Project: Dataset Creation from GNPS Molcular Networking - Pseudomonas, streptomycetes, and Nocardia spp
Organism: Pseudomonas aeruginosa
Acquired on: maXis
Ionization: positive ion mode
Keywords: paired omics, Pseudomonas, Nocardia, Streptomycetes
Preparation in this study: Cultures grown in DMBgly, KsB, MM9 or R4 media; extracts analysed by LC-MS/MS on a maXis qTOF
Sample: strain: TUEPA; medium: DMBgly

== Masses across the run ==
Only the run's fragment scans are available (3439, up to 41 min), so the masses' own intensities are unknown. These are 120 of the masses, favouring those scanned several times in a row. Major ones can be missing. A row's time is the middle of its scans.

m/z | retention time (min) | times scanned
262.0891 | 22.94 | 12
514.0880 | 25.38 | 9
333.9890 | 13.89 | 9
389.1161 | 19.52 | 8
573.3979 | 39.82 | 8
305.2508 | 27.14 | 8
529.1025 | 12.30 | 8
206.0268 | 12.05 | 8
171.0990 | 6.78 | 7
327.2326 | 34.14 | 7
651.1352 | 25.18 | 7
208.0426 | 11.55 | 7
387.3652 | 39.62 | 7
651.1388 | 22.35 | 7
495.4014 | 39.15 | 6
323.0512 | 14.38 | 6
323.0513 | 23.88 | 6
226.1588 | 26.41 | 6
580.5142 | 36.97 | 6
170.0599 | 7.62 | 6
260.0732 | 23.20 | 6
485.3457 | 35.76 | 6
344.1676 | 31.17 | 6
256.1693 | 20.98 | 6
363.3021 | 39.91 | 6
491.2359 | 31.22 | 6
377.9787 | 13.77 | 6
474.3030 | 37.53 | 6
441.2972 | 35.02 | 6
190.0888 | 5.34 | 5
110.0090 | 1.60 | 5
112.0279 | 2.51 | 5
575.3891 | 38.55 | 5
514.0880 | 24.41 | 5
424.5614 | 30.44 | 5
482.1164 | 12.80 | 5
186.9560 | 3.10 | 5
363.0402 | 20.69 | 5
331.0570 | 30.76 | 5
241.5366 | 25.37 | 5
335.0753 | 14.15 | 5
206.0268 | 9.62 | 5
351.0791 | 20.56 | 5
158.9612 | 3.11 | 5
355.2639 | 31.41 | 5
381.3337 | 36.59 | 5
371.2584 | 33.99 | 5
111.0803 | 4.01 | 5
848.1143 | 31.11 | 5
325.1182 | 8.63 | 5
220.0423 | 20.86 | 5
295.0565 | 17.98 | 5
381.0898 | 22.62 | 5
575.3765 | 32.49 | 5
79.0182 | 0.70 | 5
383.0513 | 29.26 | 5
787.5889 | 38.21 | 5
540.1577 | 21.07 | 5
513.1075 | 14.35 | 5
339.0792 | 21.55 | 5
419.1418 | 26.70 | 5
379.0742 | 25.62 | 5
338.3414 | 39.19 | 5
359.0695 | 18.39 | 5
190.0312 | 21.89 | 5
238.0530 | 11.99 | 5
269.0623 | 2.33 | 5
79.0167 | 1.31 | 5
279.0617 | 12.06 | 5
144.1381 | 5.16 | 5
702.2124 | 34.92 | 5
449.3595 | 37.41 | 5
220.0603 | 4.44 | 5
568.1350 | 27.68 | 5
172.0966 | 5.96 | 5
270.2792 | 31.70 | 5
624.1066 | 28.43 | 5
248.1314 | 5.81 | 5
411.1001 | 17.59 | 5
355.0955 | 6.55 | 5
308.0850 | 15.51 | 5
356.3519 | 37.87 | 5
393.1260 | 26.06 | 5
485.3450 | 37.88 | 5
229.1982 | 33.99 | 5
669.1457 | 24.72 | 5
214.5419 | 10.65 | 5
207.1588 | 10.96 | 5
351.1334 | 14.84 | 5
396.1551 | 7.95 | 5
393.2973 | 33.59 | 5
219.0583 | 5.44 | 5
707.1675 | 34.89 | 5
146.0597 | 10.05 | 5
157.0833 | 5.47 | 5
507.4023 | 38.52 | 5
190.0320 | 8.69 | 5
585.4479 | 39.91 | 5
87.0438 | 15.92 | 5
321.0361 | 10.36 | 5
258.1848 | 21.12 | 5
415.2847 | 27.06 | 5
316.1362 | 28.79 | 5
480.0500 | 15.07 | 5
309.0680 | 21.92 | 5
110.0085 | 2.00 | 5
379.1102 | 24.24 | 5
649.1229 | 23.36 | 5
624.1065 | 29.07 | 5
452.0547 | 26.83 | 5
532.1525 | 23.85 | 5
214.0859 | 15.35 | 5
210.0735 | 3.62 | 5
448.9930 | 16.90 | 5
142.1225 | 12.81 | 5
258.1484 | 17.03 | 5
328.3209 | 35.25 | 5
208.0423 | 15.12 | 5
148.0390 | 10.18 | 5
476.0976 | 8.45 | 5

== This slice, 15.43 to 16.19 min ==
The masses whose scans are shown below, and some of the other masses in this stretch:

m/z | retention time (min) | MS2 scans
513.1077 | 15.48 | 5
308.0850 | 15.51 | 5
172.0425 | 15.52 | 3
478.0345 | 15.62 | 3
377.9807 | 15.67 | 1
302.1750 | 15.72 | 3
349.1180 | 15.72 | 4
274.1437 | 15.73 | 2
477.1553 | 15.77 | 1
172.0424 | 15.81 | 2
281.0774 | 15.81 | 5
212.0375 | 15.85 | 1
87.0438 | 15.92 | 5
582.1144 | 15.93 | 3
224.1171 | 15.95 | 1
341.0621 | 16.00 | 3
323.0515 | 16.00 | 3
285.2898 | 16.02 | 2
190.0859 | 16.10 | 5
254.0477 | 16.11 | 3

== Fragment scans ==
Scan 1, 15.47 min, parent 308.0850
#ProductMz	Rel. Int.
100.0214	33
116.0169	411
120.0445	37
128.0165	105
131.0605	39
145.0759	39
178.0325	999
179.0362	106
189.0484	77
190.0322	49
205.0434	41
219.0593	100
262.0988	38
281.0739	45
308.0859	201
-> Ranked ion formulas (unconfirmed): C17H14N3OS+, score 0.78. If right, neutral C17H13N3OS, [M+H]+. Assuming C17H14N3OS+: peaks explained: 219.0593 C11H11N2OS+, 178.0325 C9H8NOS+, 128.0165 C5H6NOS+, 116.0169 C4H6NOS+.

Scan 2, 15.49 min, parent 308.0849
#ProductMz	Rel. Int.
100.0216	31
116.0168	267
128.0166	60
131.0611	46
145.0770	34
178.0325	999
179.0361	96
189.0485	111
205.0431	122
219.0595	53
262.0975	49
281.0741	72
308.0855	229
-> Fragment formulas: 178.0325 C9H8NOS+, 116.0168 C4H6NOS+. Formula only (level 4): ion C17H14N3OS+; adduct uncertain.

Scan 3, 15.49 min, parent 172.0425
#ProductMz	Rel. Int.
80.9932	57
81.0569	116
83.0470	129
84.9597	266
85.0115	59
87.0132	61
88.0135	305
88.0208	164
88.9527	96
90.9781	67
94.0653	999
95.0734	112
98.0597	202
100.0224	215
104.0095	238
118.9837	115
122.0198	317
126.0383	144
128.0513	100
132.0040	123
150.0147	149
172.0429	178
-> Tentative composition C7H10NO2S+. The call may need more than this one scan.

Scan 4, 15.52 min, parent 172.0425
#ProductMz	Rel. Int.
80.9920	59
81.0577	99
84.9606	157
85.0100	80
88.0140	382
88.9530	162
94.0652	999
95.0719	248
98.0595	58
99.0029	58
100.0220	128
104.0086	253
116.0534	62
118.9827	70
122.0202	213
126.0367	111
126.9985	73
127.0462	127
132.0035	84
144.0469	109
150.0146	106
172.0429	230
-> Tentative composition C7H10NO2S+. The call may need more than this one scan.

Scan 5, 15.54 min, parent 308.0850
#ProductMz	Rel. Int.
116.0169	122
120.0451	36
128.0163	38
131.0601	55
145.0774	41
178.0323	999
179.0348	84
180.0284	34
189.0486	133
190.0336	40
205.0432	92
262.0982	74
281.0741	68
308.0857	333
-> Ranked ion formulas (unconfirmed): C17H14N3OS+, score 0.86. If right, neutral C17H13N3OS, [M+H]+. Assuming C17H14N3OS+: fragment formulas: 189.0486 C10H9N2S+, 178.0323 C9H8NOS+.

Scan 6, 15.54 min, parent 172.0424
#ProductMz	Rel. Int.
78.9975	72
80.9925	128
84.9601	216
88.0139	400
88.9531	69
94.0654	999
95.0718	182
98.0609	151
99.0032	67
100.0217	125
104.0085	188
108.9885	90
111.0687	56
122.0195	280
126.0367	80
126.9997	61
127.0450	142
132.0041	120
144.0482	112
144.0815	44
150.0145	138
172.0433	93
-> Tentative composition C7H10NO2S+. The call may need more than this one scan.

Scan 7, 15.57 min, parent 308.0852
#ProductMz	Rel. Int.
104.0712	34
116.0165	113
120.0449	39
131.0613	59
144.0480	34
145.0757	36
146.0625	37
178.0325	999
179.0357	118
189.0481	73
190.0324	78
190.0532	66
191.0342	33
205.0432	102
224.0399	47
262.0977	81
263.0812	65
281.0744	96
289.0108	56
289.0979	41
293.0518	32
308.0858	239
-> Ranked ion formulas (unconfirmed): C17H14N3OS+, score 0.46.

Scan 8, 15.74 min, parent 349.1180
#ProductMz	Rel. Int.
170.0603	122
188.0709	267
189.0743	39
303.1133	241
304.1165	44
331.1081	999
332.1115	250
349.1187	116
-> Fragments: 331.1081 C20H15N2O3+, 188.0709 C11H10NO2+. Ion C20H17N2O4+, likely [M+H]+ of C20H16N2O4; structure open.

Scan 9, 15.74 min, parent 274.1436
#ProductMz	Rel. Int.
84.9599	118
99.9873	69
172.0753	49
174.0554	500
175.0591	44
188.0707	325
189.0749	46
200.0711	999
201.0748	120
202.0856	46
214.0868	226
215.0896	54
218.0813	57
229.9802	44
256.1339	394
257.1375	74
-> Fragment formulas: 256.1339 C16H18NO2+, 218.0813 C12H12NO3+, 214.0868 C13H12NO2+, 200.0711 C12H10NO2+, 188.0707 C11H10NO2+, 174.0554 C10H8NO2+. Ion C16H20NO3+, likely [M+H]+ of C16H19NO3; structure open.

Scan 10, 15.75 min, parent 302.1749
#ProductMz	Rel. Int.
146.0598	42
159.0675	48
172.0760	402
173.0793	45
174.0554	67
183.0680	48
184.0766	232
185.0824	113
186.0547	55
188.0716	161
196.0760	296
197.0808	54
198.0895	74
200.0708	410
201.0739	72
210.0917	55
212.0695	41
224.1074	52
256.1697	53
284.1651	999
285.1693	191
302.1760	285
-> Fragments: 284.1651 C18H22NO2+, 200.0708 C12H10NO2+, 172.0760 C11H10NO+. Ion C18H24NO3+, likely [M+H]+ of C18H23NO3; structure open.

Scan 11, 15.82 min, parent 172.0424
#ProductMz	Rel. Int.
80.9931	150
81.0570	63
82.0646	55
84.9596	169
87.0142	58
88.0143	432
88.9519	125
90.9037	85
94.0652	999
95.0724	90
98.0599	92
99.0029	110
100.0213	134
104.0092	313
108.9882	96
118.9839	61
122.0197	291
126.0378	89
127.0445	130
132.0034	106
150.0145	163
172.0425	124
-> Tentative composition C7H10NO2S+. The call may need more than this one scan.

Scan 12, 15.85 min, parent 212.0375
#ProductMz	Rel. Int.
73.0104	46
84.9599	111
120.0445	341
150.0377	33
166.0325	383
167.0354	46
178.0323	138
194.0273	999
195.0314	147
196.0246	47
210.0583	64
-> Fragments: 194.0273 C9H8NO2S+, 166.0325 C8H8NOS+, 120.0445 C7H6NO+, 73.0104 C3H5S+. Ion C9H10NO3S+, likely [M+H]+ of C9H9NO3S; structure open.

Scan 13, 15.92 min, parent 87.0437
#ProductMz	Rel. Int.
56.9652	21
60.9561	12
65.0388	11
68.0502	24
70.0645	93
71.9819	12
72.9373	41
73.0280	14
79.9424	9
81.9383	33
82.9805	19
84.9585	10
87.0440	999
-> Fragments with one fitting formula: 73.0280 C3H5O2+.

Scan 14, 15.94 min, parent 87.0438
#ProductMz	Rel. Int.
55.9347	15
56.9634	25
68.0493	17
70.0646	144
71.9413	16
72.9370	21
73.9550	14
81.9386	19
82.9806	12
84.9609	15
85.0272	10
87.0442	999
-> Unknown.

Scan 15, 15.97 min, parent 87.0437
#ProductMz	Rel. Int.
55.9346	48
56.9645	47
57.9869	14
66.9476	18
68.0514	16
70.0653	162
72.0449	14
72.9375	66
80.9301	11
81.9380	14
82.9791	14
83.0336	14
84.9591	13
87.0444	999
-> No confident match or formula.

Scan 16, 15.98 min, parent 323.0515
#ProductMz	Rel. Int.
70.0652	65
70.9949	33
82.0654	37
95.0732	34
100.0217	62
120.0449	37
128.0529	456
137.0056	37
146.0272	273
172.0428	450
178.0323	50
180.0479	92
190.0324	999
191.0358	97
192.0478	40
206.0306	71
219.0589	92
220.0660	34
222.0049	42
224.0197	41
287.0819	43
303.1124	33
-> Fragment formulas: 172.0428 C7H10NO2S+, 128.0529 C6H10NS+. [M+H]+ of C14H14N2O3S2; a weak lead is CN1C(C(=O)O)CSC1c1csc(-c2ccccc2O)n1 or something close to it.
Ranked candidates for C14H14N2O3S2 [M+H]+: CN1C(C(=O)O)CSC1c1csc(-c2ccccc2O)n1: 20% | other: 80%

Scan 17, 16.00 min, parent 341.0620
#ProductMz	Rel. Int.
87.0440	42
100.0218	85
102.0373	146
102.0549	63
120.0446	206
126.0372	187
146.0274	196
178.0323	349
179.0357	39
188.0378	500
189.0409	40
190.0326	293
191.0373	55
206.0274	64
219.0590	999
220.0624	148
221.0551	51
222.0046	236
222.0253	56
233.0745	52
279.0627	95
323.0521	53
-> Assigned product ions: 219.0590 C11H11N2OS+, 188.0378 C7H10NO3S+. Ion C14H17N2O4S2+, likely [M+H]+ of C14H16N2O4S2; structure open. Likely class: Carboxylic acids and derivatives.

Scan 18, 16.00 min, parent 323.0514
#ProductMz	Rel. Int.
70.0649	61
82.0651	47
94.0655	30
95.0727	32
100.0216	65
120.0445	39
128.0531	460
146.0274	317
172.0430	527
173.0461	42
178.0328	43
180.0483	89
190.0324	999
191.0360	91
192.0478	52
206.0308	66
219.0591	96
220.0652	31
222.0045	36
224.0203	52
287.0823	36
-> [M+H]+ of C14H14N2O3S2; a weak lead is CN1C(C(=O)O)CSC1c1csc(-c2ccccc2O)n1 or something close to it.
Ranked candidates for C14H14N2O3S2 [M+H]+: CN1C(C(=O)O)CSC1c1csc(-c2ccccc2O)n1: 20% | other: 80%

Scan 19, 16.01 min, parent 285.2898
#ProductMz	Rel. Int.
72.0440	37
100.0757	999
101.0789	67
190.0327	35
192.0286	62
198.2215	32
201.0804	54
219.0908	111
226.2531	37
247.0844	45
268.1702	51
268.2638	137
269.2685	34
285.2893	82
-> Ranked ion formulas (unconfirmed): C17H37N2O+, score 0.74. If right, neutral C17H36N2O, [M+H]+. Assuming C17H37N2O+: fragments: 268.2638 C17H34NO+, 100.0757 C5H10NO+. Losses from the precursor: NH3 to 268.2638.

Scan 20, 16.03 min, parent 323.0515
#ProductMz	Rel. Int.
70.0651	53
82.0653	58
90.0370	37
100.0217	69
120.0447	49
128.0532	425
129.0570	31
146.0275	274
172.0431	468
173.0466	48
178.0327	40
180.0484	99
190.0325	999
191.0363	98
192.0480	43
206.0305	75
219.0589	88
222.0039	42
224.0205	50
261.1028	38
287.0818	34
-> Assigned product ions: 172.0431 C7H10NO2S+, 128.0532 C6H10NS+. [M+H]+ of C14H14N2O3S2; a weak lead is CN1C(C(=O)O)CSC1c1csc(-c2ccccc2O)n1 or something close to it.
Ranked candidates for C14H14N2O3S2 [M+H]+: CN1C(C(=O)O)CSC1c1csc(-c2ccccc2O)n1: 20% | other: 80%

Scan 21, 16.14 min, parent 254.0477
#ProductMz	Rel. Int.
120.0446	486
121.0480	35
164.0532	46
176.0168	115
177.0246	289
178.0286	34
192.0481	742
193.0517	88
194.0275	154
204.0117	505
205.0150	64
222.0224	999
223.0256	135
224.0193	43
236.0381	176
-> Peaks explained: 222.0224 C10H8NO3S+, 192.0481 C10H10NOS+. Ion C11H12NO4S+, likely [M+H]+ of C11H11NO4S; structure open.

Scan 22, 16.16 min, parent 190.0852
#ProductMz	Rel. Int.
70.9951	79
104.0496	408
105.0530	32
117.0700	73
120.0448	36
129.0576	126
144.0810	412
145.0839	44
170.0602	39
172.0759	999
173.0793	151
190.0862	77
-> Fragment formulas: 172.0759 C11H10NO+, 144.0810 C10H10N+, 117.0700 C9H9+, 104.0496 C7H6N+. Ion C11H12NO2+, likely [M+H]+ of C11H11NO2; structure open.

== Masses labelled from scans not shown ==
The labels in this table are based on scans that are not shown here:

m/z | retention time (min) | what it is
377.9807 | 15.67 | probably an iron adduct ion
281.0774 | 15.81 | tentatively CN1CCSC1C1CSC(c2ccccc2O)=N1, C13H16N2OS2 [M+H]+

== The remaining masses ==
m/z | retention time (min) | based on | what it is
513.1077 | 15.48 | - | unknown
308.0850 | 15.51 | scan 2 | C17H14N3OS+
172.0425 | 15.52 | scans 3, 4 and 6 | tentatively C7H10NO2S+
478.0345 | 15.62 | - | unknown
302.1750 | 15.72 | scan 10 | probably C18H23NO3 [M+H]+
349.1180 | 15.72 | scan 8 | probably C20H16N2O4 [M+H]+
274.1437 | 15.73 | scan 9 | probably C16H19NO3 [M+H]+
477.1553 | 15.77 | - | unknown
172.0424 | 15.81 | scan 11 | tentatively C7H10NO2S+
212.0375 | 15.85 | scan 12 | probably C9H9NO3S [M+H]+
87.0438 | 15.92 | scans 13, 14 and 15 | unknown
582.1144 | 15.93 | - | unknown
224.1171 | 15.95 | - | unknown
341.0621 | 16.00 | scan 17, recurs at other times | probably C14H16N2O4S2 [M+H]+ (perhaps background, or a peak's tail)
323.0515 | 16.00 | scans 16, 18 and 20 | tentatively CN1C(C(=O)O)CSC1c1csc(-c2ccccc2O)n1 or an isomer, C14H14N2O3S2 [M+H]+
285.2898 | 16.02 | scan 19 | unknown
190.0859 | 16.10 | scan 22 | probably C11H11NO2 [M+H]+
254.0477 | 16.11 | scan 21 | probably C11H11NO4S [M+H]+